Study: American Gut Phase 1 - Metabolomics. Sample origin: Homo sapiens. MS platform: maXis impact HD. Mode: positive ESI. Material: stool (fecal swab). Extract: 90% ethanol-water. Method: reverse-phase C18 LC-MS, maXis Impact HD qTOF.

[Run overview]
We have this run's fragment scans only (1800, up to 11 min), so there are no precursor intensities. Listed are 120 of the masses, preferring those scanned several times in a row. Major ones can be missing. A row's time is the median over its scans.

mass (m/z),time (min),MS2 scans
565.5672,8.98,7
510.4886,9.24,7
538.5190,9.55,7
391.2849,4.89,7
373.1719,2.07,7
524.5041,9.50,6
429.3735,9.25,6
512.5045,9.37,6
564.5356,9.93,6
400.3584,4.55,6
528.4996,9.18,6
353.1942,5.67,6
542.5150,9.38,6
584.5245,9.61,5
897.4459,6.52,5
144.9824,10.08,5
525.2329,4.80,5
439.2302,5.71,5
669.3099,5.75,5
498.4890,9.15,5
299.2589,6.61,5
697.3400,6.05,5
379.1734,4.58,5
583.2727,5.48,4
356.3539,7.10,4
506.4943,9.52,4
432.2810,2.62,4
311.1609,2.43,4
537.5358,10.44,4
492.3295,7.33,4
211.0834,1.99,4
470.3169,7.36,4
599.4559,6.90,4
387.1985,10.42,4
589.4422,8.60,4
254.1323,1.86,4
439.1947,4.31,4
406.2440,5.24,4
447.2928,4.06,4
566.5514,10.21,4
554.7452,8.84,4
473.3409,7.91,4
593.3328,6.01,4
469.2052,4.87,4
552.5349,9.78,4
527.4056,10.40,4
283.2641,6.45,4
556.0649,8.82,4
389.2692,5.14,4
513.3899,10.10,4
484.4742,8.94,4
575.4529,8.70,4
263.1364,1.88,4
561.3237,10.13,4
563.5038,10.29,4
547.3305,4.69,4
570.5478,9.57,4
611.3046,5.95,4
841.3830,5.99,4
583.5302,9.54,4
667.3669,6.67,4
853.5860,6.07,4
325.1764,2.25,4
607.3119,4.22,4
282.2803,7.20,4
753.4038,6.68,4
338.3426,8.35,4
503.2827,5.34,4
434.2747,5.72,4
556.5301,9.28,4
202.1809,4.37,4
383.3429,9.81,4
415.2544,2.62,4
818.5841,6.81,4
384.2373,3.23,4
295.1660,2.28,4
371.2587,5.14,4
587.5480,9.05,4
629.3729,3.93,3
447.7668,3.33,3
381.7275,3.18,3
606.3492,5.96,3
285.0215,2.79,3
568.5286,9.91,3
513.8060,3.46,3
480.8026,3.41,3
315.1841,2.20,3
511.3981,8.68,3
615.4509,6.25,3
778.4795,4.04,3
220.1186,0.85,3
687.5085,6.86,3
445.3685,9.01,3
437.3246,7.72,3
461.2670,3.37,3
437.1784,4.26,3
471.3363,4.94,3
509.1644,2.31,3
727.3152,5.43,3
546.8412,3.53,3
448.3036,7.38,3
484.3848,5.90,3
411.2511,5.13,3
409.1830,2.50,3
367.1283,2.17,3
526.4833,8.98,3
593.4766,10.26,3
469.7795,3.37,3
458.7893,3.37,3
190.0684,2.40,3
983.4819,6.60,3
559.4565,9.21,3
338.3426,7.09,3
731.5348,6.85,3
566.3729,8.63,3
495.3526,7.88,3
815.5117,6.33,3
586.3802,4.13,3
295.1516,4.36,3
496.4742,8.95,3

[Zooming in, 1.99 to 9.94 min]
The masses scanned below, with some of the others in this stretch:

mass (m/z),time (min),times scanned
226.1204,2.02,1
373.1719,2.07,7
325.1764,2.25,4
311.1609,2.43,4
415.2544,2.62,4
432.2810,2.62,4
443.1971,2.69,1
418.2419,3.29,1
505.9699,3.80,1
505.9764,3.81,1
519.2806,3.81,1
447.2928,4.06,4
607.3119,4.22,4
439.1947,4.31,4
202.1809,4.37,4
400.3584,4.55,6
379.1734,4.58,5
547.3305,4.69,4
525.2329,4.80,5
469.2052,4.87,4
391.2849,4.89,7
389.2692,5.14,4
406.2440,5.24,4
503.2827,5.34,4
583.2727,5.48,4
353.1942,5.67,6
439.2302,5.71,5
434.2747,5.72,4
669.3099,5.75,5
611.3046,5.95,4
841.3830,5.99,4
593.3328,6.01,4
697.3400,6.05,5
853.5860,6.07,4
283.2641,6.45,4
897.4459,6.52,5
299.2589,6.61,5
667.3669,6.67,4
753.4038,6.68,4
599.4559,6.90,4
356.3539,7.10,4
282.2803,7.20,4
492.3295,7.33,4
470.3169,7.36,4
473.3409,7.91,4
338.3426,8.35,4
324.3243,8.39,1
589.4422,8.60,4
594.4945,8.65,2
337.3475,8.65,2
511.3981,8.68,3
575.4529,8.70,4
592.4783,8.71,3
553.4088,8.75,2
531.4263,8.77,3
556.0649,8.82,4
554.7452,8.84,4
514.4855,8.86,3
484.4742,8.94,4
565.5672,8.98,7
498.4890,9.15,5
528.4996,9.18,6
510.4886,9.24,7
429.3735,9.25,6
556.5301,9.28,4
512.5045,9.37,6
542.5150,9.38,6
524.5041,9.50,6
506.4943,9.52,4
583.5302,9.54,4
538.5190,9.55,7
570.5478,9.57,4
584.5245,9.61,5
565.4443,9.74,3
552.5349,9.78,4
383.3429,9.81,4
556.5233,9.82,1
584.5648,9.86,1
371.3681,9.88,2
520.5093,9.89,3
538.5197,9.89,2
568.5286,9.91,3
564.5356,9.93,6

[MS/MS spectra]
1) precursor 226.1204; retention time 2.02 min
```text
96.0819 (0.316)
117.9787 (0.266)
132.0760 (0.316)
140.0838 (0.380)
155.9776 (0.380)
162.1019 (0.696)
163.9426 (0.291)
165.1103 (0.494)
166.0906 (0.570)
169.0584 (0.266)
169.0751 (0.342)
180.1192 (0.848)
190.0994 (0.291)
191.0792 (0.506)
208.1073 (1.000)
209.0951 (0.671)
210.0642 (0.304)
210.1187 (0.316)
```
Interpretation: Mass differences fit 2 H2O to 190.0994. No formula scored well. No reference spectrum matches.

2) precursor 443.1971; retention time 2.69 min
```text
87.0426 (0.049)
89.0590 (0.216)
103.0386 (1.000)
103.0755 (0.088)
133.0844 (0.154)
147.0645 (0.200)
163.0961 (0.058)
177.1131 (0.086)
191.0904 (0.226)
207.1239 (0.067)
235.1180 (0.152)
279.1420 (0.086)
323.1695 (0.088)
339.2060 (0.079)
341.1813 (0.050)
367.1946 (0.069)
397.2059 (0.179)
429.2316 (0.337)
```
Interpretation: Fragments with one fitting formula: 103.0755 C5H11O2+, 103.0386 C4H7O3+, 89.0590 C4H9O2+. Commonly read as 89.0590 (polyethylene glycol unit), though other structures fit. No formula scored well. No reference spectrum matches.

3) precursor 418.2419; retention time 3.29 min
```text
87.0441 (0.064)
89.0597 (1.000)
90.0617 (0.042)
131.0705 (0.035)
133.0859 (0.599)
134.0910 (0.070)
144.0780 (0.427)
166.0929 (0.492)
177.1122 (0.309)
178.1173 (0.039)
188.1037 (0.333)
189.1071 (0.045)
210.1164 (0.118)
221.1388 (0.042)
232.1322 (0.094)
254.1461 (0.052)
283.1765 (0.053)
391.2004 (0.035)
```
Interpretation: Fragments with one fitting formula: 89.0597 C4H9O2+, 87.0441 C4H7O2+. Commonly read as 89.0597 (polyethylene glycol unit), though other structures fit. No formula scored well. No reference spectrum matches.

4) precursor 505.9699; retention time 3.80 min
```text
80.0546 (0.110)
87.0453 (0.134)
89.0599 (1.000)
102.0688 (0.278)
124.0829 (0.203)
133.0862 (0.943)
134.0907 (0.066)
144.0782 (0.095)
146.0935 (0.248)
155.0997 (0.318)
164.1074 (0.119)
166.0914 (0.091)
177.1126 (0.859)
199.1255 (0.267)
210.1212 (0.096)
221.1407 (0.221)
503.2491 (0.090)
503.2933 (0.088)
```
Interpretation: Fragments with one fitting formula: 164.1074 C10H14NO+, 89.0599 C4H9O2+. Commonly read as 89.0599 (polyethylene glycol unit), though other structures fit. No formula scored well. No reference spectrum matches.

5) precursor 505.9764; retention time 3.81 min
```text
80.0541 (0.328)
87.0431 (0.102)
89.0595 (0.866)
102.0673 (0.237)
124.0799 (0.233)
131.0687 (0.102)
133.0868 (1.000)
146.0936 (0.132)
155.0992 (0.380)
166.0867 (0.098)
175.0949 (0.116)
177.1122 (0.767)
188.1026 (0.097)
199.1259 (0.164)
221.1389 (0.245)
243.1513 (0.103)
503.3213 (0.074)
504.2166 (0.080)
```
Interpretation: Fragments with one fitting formula: 166.0867 C9H12NO2+, 89.0595 C4H9O2+, 87.0431 C4H7O2+. Commonly read as 89.0595 (polyethylene glycol unit), though other structures fit. No formula scored well. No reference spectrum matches.

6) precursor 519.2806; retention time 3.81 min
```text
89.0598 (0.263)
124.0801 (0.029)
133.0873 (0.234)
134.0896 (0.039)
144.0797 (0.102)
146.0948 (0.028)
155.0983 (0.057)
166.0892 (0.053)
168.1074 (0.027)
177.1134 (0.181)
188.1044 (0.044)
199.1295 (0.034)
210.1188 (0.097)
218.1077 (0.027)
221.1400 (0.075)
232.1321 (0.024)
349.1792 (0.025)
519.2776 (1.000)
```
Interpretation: Composition C25H43O11+; not identified further. This scan alone may not settle the call.

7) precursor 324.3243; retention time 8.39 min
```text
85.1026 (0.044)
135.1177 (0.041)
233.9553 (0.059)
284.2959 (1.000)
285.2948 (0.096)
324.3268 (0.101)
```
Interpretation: Best ion formula, uncertain: C21H42NO+. This scan alone may not settle the call.
Peak formulas, by exact mass: 284.2959: C18H38NO+ | 324.3268: precursor

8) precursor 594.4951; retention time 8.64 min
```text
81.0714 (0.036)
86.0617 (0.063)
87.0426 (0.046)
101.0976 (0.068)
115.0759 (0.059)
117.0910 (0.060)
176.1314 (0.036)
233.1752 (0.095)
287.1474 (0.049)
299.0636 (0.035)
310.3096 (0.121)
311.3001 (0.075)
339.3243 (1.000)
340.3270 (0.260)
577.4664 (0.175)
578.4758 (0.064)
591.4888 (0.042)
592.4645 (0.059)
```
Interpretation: Likely formula C32H64O8 ([M+NH4]+, ion C32H68NO8+). Much of the strong signal is not assigned to this ion.

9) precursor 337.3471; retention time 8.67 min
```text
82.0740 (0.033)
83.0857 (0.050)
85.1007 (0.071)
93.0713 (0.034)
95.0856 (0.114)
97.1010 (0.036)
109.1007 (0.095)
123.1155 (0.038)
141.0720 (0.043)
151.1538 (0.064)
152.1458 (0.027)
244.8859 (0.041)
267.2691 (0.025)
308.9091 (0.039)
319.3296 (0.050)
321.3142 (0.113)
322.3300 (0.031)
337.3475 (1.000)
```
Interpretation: Tentatively the lipid FOH 23:2 (C23H44O, [M+H]+).

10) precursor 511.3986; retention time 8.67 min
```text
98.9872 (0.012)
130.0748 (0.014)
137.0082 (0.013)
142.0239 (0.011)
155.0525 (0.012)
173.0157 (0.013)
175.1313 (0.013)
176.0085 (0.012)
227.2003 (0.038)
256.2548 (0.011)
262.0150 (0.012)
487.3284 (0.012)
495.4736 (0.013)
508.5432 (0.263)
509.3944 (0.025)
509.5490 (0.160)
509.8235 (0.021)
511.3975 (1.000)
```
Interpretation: Best ion formula, uncertain: C28H56NaO6+. This scan alone may not settle the call.

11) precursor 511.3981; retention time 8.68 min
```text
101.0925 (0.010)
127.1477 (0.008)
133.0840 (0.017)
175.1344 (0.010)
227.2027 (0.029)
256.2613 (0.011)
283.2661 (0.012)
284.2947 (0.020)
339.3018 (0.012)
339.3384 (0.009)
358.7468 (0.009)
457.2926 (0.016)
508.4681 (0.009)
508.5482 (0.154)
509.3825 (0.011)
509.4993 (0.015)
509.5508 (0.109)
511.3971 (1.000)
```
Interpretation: Best ion formula, uncertain: C28H56NaO6+. This scan alone may not settle the call.

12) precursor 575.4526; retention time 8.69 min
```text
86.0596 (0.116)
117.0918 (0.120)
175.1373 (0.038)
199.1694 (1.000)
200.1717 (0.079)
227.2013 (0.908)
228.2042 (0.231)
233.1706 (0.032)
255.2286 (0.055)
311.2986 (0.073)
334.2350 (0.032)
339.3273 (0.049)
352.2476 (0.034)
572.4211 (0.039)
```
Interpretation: Best ion formula, uncertain: C32H63O8+. This scan alone may not settle the call.
Candidates for C32H62O8 [M+H]+, with the chance of each: CCCCCCCCCCCC(=O)OCCOCCOCCOCCOCCOC(=O)CCCCCCCCC 0.10 | other 0.90
Peak formulas, by exact mass: 117.0918: C6H13O2+ | 199.1694: C12H23O2+ | 227.2013: C14H27O2+

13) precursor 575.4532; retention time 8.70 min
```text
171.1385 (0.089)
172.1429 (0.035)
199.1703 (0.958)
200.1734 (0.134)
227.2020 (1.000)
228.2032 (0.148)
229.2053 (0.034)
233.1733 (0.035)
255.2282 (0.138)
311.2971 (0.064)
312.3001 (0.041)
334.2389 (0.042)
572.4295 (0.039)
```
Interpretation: Best ion formula, uncertain: C32H63O8+. This scan alone may not settle the call.

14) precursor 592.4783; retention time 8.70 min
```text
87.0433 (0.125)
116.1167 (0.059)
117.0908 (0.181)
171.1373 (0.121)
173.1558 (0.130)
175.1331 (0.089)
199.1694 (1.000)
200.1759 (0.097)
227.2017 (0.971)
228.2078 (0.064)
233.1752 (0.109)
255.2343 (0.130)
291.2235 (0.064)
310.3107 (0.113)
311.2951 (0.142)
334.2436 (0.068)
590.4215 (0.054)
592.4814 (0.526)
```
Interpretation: Best ion formula, uncertain: C32H66NO8+. This ion alone may not settle the call.
Peak formulas, by exact mass: 87.0433: C4H7O2+ | 117.0908: C6H13O2+ | 171.1373: C10H19O2+ | 175.1331: C9H19O3+ | 199.1694: C12H23O2+ | 233.1752: C12H25O4+ | 310.3107: C20H40NO+ | 311.2951: C20H39O2+ | 592.4814: precursor

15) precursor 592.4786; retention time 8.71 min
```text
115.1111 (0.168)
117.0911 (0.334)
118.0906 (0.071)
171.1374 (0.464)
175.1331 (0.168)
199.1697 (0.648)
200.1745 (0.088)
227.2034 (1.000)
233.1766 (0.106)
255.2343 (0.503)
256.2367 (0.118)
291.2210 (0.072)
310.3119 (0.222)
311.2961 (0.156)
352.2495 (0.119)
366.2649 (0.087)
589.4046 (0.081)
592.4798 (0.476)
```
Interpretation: Best ion formula, uncertain: C32H66NO8+. This ion alone may not settle the call.

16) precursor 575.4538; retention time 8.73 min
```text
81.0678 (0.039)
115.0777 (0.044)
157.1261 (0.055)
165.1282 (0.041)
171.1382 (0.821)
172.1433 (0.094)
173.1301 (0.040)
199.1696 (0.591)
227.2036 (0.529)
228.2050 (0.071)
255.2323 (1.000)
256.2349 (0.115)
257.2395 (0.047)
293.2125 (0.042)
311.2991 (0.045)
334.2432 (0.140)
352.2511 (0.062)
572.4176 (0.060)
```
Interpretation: Best ion formula, uncertain: C32H63O8+. This scan alone may not settle the call.
Peak formulas, by exact mass: 171.1382: C10H19O2+ | 199.1696: C12H23O2+ | 255.2323: C16H31O2+

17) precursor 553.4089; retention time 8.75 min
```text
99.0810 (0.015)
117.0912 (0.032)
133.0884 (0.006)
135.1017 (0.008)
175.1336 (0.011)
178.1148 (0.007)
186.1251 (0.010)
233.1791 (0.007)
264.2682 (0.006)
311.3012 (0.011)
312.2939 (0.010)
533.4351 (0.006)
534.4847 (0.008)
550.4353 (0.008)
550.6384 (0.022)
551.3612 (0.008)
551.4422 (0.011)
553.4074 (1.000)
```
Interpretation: Best ion formula, uncertain: C30H58NaO7+. This scan alone may not settle the call.

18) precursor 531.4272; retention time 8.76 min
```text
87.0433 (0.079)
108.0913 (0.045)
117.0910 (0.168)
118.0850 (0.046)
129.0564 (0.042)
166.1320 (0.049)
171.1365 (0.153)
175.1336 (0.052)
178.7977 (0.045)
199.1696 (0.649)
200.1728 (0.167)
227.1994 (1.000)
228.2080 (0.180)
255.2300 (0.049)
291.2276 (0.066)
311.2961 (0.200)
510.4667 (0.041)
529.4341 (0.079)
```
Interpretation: Best ion formula, uncertain: C30H59O7+. This scan alone may not settle the call.
Peak formulas, by exact mass: 87.0433: C4H7O2+ | 117.0910: C6H13O2+ | 175.1336: C9H19O3+ | 199.1696: C12H23O2+ | 227.1994: C14H27O2+ | 255.2300: C16H31O2+

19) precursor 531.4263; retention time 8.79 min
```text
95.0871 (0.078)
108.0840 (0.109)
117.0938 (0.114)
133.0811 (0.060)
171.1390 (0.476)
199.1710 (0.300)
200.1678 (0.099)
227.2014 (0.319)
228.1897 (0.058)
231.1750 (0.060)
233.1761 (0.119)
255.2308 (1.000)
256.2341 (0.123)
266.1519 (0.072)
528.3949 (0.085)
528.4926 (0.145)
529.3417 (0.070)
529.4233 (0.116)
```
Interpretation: Best ion formula, uncertain: C30H59O7+.

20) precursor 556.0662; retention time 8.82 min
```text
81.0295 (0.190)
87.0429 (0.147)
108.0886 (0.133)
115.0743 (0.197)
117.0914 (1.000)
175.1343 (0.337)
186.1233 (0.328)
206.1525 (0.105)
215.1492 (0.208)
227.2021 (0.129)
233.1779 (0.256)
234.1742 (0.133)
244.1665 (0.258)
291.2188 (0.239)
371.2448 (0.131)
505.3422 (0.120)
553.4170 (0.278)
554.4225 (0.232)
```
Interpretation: Fragments with one fitting formula: 117.0914 C6H13O2+, 87.0429 C4H7O2+. No formula scored well. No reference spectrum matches.

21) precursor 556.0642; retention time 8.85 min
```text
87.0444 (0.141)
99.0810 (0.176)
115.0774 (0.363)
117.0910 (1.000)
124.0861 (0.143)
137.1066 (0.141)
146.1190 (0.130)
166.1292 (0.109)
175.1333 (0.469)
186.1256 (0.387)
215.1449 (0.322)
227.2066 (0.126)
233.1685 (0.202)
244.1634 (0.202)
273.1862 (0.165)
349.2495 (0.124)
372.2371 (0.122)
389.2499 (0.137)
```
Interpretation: Fragments with one fitting formula: 137.1066 C8H13N2+, 124.0861 C6H10N3+, 117.0910 C6H13O2+, 99.0810 C6H11O+, 87.0444 C4H7O2+. No formula scored well. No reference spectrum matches.

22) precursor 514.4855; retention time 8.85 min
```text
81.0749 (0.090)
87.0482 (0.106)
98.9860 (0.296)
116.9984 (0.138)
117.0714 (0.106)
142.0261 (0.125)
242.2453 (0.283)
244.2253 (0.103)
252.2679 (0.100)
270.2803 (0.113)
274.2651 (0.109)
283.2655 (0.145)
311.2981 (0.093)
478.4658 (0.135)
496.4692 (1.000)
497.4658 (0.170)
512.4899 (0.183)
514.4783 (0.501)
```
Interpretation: Composition C31H64NO4+; not identified further. This scan alone may not settle the call.

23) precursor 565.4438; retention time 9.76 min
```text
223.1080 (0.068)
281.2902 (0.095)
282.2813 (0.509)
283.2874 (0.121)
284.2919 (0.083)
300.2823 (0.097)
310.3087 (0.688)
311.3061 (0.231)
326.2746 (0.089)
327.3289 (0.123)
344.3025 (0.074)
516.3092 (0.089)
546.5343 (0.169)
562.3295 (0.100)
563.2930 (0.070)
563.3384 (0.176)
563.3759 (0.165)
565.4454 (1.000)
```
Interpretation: Best ion formula, uncertain: C32H62NaO6+. This ion alone may not settle the call. Much of the strong signal is not assigned to this ion.

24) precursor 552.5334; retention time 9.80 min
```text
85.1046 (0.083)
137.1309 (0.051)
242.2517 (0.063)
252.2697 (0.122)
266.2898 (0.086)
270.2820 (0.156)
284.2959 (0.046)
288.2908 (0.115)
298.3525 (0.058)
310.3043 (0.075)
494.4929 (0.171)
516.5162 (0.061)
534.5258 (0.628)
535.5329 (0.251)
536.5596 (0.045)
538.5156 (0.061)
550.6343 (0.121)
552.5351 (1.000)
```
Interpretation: Likely the lipid Cer 35:1;O2 (C35H69NO3, [M+H]+).
Peak formulas, by exact mass: 252.2697: C17H34N+ | 284.2959: C18H38NO+ | 288.2908: C17H38NO2+ | 494.4929: C32H64NO2+ | 534.5258: C35H68NO2+ | 538.5156: C34H68NO3+ | 552.5351: precursor

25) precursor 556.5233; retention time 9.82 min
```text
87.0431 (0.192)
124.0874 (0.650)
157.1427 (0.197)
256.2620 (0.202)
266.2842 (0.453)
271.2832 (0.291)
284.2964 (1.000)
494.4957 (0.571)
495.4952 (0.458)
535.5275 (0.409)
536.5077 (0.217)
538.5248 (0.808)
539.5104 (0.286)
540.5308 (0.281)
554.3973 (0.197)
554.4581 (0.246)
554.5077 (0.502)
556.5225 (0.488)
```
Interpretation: Fragments with one fitting formula: 87.0431 C4H7O2+. No formula scored well. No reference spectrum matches.

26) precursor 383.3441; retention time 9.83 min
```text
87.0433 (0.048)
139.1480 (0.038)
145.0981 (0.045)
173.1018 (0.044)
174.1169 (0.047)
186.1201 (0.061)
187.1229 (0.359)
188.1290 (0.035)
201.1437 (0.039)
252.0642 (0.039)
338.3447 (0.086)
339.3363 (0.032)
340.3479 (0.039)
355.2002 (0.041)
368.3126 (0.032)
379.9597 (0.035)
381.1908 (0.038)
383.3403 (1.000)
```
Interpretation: Best ion formula, uncertain: C26H43N2+. This scan alone may not settle the call.

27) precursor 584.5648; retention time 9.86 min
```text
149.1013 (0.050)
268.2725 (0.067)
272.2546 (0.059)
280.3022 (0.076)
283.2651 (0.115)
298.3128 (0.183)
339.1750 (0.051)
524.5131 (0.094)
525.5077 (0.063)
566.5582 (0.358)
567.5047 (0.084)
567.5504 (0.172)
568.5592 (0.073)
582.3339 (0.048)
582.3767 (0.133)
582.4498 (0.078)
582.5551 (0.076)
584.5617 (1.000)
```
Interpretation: Composition C36H74NO4+; not identified further. This scan alone may not settle the call.

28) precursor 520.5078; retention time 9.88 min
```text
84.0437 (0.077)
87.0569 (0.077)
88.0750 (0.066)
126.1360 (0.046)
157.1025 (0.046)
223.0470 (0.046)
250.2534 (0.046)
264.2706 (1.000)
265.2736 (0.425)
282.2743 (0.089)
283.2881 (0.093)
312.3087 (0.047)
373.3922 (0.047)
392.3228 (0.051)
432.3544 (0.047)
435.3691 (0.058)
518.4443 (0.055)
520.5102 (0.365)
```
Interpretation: Composition C34H66NO2+; not identified further. This scan alone may not settle the call.

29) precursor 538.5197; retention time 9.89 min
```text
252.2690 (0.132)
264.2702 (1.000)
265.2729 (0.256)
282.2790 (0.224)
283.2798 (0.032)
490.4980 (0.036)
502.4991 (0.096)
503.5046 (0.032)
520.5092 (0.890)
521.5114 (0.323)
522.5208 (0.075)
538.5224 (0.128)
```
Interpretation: Level 3: Cer 18:1;O2/16:0 | C34H67NO3 | [M+H]+.
Peak formulas, by exact mass: 252.2690: C17H34N+ | 282.2790: C18H36NO+ | 502.4991: C34H64NO+ | 520.5092: C34H66NO2+ | 538.5224: precursor

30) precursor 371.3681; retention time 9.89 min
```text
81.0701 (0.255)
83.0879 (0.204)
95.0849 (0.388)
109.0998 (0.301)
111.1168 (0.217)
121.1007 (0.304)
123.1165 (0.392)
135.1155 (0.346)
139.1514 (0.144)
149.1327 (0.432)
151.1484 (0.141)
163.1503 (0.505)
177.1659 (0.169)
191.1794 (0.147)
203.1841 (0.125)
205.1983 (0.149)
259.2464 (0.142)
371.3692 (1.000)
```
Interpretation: Composition C27H47+; not identified further. This scan alone may not settle the call.
Peak formulas, by exact mass: 81.0701: C6H9+ | 95.0849: C7H11+ | 111.1168: C8H15+ | 121.1007: C9H13+ | 123.1165: C9H15+ | 149.1327: C11H17+ | 151.1484: C11H19+ | 191.1794: C14H23+ | 371.3692: precursor

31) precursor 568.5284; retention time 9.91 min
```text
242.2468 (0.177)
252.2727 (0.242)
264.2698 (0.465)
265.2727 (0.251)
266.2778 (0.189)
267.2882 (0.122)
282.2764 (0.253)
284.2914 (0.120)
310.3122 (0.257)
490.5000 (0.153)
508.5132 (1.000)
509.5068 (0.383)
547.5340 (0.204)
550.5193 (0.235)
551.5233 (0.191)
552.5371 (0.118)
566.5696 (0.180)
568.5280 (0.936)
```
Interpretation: Composition C35H70NO4+; not identified further.

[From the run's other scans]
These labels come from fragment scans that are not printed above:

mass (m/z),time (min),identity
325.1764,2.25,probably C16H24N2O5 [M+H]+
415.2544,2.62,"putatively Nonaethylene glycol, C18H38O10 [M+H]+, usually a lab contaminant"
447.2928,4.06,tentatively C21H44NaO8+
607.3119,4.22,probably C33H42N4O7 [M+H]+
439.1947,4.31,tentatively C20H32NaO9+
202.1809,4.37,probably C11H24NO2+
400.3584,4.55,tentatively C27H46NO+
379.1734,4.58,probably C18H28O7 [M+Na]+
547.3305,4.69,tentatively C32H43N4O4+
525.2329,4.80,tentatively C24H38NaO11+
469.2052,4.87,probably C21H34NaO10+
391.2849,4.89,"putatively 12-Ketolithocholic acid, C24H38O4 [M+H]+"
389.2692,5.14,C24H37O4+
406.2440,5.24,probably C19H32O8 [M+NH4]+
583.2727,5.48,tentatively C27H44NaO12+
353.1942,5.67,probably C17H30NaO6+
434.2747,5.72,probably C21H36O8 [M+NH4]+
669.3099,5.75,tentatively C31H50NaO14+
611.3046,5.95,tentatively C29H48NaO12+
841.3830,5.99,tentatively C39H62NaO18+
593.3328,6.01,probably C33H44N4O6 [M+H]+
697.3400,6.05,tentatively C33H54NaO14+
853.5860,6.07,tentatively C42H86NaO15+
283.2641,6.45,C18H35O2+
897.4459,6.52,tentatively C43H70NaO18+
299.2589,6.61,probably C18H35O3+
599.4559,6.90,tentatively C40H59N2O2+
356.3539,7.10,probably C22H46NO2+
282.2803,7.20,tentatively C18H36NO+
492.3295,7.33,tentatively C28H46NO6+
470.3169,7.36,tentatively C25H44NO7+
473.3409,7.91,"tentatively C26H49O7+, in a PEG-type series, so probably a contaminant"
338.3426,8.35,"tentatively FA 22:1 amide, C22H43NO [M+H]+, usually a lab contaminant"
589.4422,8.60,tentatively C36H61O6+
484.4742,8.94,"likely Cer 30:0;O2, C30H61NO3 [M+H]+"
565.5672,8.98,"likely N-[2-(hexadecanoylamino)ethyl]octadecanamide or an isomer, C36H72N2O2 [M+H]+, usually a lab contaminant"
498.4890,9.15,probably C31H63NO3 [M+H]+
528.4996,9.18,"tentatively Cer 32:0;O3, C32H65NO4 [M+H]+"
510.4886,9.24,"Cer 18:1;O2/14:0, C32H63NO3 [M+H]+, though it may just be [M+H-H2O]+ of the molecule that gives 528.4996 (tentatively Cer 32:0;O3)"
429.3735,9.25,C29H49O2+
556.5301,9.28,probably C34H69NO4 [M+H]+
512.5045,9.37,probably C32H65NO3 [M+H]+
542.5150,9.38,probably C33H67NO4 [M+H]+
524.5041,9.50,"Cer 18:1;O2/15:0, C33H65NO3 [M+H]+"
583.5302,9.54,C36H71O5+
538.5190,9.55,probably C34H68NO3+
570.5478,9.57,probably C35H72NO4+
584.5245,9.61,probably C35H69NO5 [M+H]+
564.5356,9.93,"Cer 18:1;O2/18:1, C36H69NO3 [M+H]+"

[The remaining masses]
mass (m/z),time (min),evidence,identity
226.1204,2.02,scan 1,unlabelled
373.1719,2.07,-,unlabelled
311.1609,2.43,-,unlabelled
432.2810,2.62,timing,"probably [M+NH4]+ of the molecule that gives 415.2544 (putatively Nonaethylene glycol), usually a lab contaminant"
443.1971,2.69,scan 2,unlabelled
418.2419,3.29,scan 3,unlabelled
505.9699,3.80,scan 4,unlabelled
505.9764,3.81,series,"probably a PEG-type polymer or detergent, one of a series 44.026 Da apart in neutral mass"
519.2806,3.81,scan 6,probably C25H43O11+
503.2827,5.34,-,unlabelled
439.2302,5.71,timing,probably [M+Na]+ of the molecule that gives 434.2747 (C21H36O8)
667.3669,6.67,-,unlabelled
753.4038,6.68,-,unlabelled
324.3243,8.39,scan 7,tentatively C21H42NO+
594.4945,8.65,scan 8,probably C32H64O8 [M+NH4]+ (the spectrum may be mixed)
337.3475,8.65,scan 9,"tentatively FOH 23:2, C23H44O [M+H]+"
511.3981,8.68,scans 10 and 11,tentatively C28H56NaO6+
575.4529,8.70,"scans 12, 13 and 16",tentatively C32H63O8+
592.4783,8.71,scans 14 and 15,tentatively C32H66NO8+
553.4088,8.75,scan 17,tentatively C30H58NaO7+
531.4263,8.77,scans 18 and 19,tentatively C30H59O7+
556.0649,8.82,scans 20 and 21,unlabelled
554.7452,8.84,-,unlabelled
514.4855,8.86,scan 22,probably C31H64NO4+
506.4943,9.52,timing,probably [M+H-H2O]+ of the molecule that gives 524.5041 (Cer 18:1;O2/15:0)
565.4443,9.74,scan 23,tentatively C32H62NaO6+ (the spectrum may be mixed)
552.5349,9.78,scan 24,"likely Cer 35:1;O2, C35H69NO3 [M+H]+"
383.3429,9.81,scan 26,tentatively C26H43N2+
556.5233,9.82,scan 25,unlabelled
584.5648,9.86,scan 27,probably C36H74NO4+
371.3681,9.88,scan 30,probably C27H47+
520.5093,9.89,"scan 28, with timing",probably [M+H-H2O]+ of the molecule that gives 538.5197 (Cer 18:1;O2/16:0)
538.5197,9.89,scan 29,"Cer 18:1;O2/16:0, C34H67NO3 [M+H]+"
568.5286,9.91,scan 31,probably C35H70NO4+

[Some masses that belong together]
- At 2.62 min, 2 masses probably come from one molecule, putatively Nonaethylene glycol (C18H38O10), usually a lab contaminant: 415.2544 [M+H]+ and 432.2810 [M+NH4]+.
- At 5.72 min, 2 masses probably come from one molecule, C21H36O8: 434.2747 [M+NH4]+ and 439.2302 [M+Na]+.
- At 9.50 min, 2 masses probably come from one molecule, Cer 18:1;O2/15:0 (C33H65NO3): 524.5041 [M+H]+ and 506.4943 [M+H-H2O]+.
- At 9.89 min, 2 masses probably come from one molecule, Cer 18:1;O2/16:0 (C34H67NO3): 538.5197 [M+H]+ and 520.5093 [M+H-H2O]+.